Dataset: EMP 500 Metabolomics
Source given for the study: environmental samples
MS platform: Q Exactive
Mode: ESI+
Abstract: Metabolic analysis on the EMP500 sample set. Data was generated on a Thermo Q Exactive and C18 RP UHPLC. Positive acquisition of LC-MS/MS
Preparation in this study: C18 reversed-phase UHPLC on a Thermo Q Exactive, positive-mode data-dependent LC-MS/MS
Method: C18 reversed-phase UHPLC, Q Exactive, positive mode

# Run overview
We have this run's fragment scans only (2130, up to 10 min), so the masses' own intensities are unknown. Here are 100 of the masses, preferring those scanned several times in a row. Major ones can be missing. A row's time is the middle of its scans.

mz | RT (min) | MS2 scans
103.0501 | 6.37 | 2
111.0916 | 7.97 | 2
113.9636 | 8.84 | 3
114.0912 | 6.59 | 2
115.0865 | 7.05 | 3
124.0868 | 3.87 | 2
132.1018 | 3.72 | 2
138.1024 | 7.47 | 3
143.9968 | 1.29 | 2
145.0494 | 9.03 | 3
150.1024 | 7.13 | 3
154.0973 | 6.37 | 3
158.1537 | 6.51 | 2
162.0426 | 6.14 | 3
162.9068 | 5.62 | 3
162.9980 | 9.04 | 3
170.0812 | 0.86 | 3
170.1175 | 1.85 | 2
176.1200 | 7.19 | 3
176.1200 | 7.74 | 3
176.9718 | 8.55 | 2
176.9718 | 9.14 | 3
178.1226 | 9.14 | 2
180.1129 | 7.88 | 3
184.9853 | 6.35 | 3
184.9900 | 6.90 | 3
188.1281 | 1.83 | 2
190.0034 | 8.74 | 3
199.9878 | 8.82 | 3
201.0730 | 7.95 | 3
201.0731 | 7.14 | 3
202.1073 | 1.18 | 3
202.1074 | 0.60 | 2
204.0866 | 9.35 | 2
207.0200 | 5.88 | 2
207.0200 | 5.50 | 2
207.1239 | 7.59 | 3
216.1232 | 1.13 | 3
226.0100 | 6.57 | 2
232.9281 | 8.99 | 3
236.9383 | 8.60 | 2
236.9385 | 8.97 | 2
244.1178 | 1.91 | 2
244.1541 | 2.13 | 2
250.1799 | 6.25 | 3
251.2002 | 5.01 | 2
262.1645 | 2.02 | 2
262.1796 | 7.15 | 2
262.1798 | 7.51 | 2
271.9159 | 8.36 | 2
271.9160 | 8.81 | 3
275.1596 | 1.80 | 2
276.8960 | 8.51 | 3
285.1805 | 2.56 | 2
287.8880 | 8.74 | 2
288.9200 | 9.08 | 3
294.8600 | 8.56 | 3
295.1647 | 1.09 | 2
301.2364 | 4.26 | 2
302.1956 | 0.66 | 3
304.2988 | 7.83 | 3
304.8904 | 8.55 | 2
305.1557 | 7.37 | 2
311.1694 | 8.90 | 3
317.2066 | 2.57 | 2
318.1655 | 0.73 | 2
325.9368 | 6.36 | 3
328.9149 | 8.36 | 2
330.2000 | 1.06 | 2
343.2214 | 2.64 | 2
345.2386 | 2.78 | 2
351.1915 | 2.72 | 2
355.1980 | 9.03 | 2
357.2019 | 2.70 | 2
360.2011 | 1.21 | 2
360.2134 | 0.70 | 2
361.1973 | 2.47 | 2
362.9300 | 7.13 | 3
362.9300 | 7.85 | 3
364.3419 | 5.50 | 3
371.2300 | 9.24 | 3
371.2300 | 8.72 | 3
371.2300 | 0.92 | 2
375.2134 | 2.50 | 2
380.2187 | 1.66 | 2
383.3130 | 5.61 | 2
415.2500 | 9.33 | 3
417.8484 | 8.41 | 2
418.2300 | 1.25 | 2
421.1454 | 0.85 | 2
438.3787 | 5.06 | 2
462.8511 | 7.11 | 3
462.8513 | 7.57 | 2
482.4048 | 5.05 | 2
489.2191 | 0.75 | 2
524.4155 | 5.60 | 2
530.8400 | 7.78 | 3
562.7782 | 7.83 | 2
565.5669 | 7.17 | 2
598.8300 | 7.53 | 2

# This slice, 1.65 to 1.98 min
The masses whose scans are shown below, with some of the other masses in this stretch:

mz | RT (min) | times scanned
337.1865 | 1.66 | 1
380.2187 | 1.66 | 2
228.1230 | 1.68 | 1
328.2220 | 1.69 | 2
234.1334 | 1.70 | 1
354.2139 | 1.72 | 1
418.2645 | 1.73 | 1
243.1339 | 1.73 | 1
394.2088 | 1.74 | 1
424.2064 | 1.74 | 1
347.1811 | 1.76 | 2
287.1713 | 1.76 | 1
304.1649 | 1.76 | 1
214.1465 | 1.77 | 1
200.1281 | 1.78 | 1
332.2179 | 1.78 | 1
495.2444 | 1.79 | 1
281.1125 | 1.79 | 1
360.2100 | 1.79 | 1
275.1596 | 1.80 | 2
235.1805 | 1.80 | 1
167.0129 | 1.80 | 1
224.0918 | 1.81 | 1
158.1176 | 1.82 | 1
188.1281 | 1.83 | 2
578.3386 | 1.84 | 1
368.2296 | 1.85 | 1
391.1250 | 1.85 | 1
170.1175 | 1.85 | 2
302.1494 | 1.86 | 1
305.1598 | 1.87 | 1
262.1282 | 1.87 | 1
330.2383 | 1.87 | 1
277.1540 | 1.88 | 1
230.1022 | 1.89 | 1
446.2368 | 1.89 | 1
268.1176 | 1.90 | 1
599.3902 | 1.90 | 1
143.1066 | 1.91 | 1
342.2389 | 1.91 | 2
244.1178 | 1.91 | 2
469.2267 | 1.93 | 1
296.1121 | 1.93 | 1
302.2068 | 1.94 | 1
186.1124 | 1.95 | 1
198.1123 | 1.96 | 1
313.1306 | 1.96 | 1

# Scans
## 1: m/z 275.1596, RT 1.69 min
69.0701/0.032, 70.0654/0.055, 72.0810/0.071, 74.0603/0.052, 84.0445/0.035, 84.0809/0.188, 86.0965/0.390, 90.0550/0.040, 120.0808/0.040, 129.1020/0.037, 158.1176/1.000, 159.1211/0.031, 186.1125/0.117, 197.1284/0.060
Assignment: Likely formula C12H22N2O5 ([M+H]+, ion C12H23N2O5+).
Candidates for C12H22N2O5 [M+H]+, with the chance of each:
- CCC(C)C(NC(=O)C(C)O)C(=O)NC(C)C(=O)O (in silico) 0.13
- none of these 0.87

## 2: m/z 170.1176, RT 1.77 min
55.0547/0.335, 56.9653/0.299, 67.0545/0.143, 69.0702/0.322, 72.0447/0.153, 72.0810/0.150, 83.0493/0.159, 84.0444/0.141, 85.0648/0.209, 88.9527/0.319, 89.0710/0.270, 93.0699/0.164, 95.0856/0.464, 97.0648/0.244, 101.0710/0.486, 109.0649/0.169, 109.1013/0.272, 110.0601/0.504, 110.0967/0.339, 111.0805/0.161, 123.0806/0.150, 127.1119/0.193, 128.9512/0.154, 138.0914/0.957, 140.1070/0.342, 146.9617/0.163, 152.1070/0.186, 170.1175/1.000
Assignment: Precursor loses CH2O to 140.1070, CH4O to 138.0914, C2H4O2 to 110.0967, C2H5NO2 to 95.0856. Likely formula C9H15NO2 ([M+H]+, ion C9H16NO2+).

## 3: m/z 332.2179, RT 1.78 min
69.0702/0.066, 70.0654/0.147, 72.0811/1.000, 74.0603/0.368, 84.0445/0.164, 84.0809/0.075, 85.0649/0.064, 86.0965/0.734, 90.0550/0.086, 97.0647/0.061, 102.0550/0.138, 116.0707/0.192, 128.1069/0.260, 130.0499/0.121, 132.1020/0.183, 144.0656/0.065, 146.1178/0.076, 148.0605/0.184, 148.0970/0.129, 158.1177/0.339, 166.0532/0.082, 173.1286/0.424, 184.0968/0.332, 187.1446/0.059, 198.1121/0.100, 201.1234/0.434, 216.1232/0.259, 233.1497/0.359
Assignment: Likely formula C15H29N3O5 ([M+H]+, ion C15H30N3O5+). Likely class: Polypeptides.
Candidates for C15H29N3O5 [M+H]+, with the chance of each:
- Val-Thr-Leu, CC(C)CC(NC(=O)C(NC(=O)C(N)C(C)C)C(C)O)C(=O)O 0.12
- Val-Thr-Ile, CCC(C)C(NC(=O)C(NC(=O)C(N)C(C)C)C(C)O)C(=O)O 0.05
- none of these 0.83

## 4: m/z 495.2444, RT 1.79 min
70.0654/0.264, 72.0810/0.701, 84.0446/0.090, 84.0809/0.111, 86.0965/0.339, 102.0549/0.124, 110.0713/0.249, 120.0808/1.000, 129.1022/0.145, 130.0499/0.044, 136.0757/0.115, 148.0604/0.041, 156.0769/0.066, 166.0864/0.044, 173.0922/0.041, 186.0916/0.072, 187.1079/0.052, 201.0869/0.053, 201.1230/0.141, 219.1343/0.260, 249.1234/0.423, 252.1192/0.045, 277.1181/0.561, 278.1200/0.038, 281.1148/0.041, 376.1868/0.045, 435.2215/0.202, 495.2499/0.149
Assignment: Likely formula C23H34N4O8 ([M+H]+, ion C23H35N4O8+).

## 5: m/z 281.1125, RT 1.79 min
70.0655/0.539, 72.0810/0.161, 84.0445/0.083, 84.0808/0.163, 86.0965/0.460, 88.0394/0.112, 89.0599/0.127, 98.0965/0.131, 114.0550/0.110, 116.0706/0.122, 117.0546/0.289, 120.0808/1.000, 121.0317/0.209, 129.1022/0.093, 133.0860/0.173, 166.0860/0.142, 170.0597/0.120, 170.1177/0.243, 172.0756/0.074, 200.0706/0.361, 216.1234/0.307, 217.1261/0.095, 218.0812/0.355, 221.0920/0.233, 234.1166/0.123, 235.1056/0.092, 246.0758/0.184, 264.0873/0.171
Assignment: Precursor loses NH3 to 264.0873, H2O + NH3 to 246.0758, C2H4O2 to 221.0920. Likely Asp-Phe, NC(CC(=O)O)C(=O)NC(Cc1ccccc1)C(=O)O or a close isomer (C13H16N2O5, [M+H]+).

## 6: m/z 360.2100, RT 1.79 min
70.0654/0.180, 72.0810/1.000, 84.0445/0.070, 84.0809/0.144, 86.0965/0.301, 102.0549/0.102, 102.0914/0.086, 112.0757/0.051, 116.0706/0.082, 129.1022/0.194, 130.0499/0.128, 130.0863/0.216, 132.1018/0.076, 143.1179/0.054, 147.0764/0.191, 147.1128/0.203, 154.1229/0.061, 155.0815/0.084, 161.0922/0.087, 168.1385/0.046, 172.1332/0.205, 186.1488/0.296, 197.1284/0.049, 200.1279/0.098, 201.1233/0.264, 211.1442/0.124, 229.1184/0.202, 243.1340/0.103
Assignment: Low-mass fragments fit 147.1128 C6H15N2O2+, 147.0764 C5H11N2O3+, 86.0965 C5H12N+, 72.0810 C4H10N+, 70.0654 C4H8N+.

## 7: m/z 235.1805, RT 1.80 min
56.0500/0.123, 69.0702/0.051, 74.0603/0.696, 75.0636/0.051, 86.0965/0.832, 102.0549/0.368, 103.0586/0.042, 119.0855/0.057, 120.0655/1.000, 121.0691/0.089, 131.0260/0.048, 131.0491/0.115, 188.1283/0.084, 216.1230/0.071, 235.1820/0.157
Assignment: Best ion formula, uncertain: C14H23N2O+. Likely class: Carboxylic acids and derivatives.

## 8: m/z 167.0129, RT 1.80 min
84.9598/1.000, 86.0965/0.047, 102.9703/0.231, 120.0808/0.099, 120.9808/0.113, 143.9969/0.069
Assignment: Likely calcium adduct ion: CaC5H7N2O2+.

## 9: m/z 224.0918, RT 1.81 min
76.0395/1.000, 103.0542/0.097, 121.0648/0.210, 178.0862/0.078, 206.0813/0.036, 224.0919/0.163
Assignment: Likely formula C11H13NO4 ([M+H]+, ion C11H14NO4+). Likely class: Carboxylic acids and derivatives.
Candidates for C11H13NO4 [M+H]+, with the chance of each:
- O=C(O)CNC(=O)C(O)Cc1ccccc1 (in silico) 0.18
- none of these 0.82

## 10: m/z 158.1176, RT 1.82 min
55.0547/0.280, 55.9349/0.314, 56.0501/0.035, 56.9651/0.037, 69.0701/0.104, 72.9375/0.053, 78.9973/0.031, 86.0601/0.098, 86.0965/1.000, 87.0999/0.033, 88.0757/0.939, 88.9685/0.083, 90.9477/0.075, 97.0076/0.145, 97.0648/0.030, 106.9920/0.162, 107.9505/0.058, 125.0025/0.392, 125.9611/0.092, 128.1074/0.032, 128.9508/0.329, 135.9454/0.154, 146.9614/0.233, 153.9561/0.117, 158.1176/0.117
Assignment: Composition C8H16NO2+; not identified further. This scan alone may not settle the call.

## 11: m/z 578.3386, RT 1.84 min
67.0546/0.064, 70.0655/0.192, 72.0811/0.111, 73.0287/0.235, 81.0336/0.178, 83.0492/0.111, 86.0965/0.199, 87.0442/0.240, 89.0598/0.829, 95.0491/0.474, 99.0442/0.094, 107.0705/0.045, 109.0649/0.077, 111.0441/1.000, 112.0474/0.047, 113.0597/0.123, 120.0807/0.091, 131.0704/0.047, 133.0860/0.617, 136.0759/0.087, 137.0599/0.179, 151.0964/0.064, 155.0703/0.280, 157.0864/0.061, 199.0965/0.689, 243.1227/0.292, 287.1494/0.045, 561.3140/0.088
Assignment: Likely formula C24H48O14 ([M+NH4]+, ion C24H52NO14+). Likely class: Organooxygen compounds.

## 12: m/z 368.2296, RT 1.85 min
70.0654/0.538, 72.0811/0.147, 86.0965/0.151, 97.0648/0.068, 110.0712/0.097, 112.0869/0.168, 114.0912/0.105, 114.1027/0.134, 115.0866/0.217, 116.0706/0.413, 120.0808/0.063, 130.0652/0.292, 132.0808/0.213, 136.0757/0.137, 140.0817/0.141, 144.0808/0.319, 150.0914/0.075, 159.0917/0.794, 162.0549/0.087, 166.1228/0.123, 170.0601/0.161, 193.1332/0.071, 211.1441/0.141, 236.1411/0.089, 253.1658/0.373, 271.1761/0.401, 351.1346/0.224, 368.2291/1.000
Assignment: Low-mass fragments fit 159.0917 C10H11N2+, 144.0808 C10H10N+, 130.0652 C9H8N+, 116.0706 C5H10NO2+, 70.0654 C4H8N+. Tentative formulas, best first: C17H30N5O4+ 0.18.

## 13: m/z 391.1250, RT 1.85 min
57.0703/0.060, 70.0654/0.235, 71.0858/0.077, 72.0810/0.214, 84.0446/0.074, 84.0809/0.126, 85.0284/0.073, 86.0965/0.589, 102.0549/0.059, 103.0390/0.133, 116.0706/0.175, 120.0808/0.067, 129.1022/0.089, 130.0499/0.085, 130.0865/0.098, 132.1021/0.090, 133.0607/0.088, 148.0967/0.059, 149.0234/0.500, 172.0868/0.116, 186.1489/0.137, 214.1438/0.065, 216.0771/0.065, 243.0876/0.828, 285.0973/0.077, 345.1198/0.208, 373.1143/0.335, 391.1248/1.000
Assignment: Precursor loses H2O to 373.1143, CH2O2 to 345.1198. Tentatively Cc1cc2nc3c(=O)[nH]c(=O)nc-3n(CC(O)C(O)C(O)C(=O)O)c2cc1C or a related isomer (C17H18N4O7, [M+H]+). Likely class: Pteridines and derivatives.
Candidates for C17H18N4O7 [M+H]+, with the chance of each:
- Cc1cc2nc3c(=O)[nH]c(=O)nc-3n(CC(O)C(O)C(O)C(=O)O)c2cc1C 0.39
- none of these 0.61

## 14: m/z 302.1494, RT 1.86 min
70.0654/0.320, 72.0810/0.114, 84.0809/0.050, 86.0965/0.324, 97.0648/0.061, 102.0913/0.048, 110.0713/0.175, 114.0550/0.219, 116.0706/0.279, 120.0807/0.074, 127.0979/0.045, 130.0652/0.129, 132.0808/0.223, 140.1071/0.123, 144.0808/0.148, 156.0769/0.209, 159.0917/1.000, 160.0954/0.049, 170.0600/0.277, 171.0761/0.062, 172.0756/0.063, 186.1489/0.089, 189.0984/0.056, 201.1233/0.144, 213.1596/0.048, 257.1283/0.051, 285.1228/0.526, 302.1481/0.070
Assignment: Precursor loses NH3 to 285.1228. Likely trp-pro, NC(Cc1c[nH]c2ccccc12)C(=O)N1CCCC1C(=O)O or a close isomer (C16H19N3O3, [M+H]+). Likely class: Carboxylic acids and derivatives.

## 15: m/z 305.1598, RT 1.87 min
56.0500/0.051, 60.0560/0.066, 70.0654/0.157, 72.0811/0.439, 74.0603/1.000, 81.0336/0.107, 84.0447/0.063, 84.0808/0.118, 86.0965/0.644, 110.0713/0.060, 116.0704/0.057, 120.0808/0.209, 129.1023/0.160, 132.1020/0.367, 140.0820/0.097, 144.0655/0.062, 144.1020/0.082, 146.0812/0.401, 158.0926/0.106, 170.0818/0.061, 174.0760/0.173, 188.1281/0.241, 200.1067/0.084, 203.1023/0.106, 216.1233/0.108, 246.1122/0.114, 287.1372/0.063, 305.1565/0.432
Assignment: Low-mass fragments fit 146.0812 C6H12NO3+, 132.1020 C6H14NO2+, 86.0965 C5H12N+, 74.0603 C3H8NO+, 72.0811 C4H10N+.

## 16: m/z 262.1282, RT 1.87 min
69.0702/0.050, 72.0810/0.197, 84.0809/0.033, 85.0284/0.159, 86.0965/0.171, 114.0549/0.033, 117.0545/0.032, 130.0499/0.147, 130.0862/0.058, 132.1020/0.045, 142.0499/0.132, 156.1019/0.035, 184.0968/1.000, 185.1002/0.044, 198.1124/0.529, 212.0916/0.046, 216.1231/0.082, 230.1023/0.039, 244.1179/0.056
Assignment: Likely formula C11H19NO6 ([M+H]+, ion C11H20NO6+). Likely class: Carboxylic acids and derivatives.

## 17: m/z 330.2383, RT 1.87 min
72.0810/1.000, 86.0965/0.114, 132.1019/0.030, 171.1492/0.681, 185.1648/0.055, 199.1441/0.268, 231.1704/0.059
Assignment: Likely formula C16H31N3O4 ([M+H]+, ion C16H32N3O4+).
Candidates for C16H31N3O4 [M+H]+, with the chance of each:
- Val-Val-Leu, CC(C)CC(NC(=O)C(NC(=O)C(N)C(C)C)C(C)C)C(=O)O 0.29
- Val-Val-Ile, CCC(C)C(NC(=O)C(NC(=O)C(N)C(C)C)C(C)C)C(=O)O 0.18
- none of these 0.53

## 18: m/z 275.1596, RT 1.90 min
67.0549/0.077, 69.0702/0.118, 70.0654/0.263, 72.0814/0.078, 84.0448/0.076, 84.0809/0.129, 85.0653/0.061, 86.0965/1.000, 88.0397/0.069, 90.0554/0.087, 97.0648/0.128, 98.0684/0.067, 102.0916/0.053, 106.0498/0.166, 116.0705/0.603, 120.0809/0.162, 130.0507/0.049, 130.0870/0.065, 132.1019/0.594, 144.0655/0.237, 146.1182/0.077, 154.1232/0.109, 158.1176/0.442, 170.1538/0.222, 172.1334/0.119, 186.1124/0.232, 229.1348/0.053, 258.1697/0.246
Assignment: Likely formula C12H22N2O5 ([M+H]+, ion C12H23N2O5+).

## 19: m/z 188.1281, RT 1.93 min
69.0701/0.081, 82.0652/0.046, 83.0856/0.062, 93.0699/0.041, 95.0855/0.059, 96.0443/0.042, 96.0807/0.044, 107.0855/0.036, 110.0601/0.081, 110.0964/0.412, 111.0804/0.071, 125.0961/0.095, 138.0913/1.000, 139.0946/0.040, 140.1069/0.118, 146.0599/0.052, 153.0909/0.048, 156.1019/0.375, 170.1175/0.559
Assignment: Composition C9H18NO3+; not identified further.

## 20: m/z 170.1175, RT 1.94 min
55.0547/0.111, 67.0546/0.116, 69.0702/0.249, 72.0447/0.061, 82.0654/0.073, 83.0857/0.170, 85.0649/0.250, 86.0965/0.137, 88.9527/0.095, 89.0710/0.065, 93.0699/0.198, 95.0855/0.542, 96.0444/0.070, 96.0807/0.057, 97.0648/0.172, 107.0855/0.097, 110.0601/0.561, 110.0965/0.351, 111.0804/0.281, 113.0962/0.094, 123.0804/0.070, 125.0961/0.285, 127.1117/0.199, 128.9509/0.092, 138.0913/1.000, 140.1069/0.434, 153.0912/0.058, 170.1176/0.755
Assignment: Precursor loses CH2O to 140.1069, CH4O to 138.0913, C2H4O2 to 110.0965, C2H5NO2 to 95.0855. Likely formula C9H15NO2 ([M+H]+, ion C9H16NO2+).

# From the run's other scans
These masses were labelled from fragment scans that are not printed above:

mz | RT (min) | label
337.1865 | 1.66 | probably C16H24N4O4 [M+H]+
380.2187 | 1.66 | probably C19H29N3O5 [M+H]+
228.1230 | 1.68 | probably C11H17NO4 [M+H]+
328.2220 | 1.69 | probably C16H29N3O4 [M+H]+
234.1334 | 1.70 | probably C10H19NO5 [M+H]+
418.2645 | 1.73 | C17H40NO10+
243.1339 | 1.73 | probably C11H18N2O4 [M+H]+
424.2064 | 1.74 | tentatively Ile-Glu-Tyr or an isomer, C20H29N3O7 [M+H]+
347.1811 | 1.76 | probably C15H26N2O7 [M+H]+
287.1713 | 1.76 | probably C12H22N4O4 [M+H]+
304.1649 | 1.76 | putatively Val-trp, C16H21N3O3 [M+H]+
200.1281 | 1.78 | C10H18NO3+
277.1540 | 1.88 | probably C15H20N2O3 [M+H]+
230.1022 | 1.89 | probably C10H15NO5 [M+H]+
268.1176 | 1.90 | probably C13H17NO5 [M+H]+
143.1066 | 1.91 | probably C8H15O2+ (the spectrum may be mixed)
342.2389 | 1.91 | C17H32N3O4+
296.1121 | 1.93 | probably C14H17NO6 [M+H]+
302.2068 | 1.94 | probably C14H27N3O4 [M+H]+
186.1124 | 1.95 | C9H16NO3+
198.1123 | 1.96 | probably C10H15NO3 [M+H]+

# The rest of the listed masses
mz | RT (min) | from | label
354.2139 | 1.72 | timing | probably [M+NH4]+ of the molecule that gives 337.1865 (C16H24N4O4)
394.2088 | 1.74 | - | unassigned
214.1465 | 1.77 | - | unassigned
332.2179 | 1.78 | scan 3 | probably C15H29N3O5 [M+H]+
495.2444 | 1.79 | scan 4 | probably C23H34N4O8 [M+H]+
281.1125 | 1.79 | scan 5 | likely Asp-Phe or an isomer, C13H16N2O5 [M+H]+
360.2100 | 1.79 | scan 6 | unassigned
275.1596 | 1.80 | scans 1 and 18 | probably C12H22N2O5 [M+H]+
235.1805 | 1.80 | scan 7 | tentatively C14H23N2O+
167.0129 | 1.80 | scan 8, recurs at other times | probably a calcium adduct ion (perhaps background, or a peak's tail)
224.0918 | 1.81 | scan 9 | probably C11H13NO4 [M+H]+
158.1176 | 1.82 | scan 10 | probably C8H16NO2+
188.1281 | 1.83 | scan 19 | C9H18NO3+
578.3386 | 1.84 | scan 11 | probably C24H48O14 [M+NH4]+
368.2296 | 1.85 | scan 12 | unassigned
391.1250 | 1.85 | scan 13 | tentatively Cc1cc2nc3c(=O)[nH]c(=O)nc-3n(CC(O)C(O)C(O)C(=O)O)c2cc1C or an isomer, C17H18N4O7 [M+H]+
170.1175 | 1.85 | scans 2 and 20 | probably C9H15NO2 [M+H]+
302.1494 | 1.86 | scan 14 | likely trp-pro or an isomer, C16H19N3O3 [M+H]+
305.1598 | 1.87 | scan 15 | unassigned
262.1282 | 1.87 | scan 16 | probably C11H19NO6 [M+H]+
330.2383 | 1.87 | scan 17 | probably C16H31N3O4 [M+H]+
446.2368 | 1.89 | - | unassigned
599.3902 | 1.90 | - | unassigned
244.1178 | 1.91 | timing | probably [M+H-H2O]+ of the molecule that gives 262.1282 (C11H19NO6)
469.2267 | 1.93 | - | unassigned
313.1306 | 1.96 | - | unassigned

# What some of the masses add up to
- At 1.66 min, 2 masses probably come from one molecule, C16H24N4O4: 337.1865 [M+H]+ and 354.2139 [M+NH4]+.
- At 1.87 min, 2 masses probably come from one molecule, C11H19NO6: 262.1282 [M+H]+ and 244.1178 [M+H-H2O]+.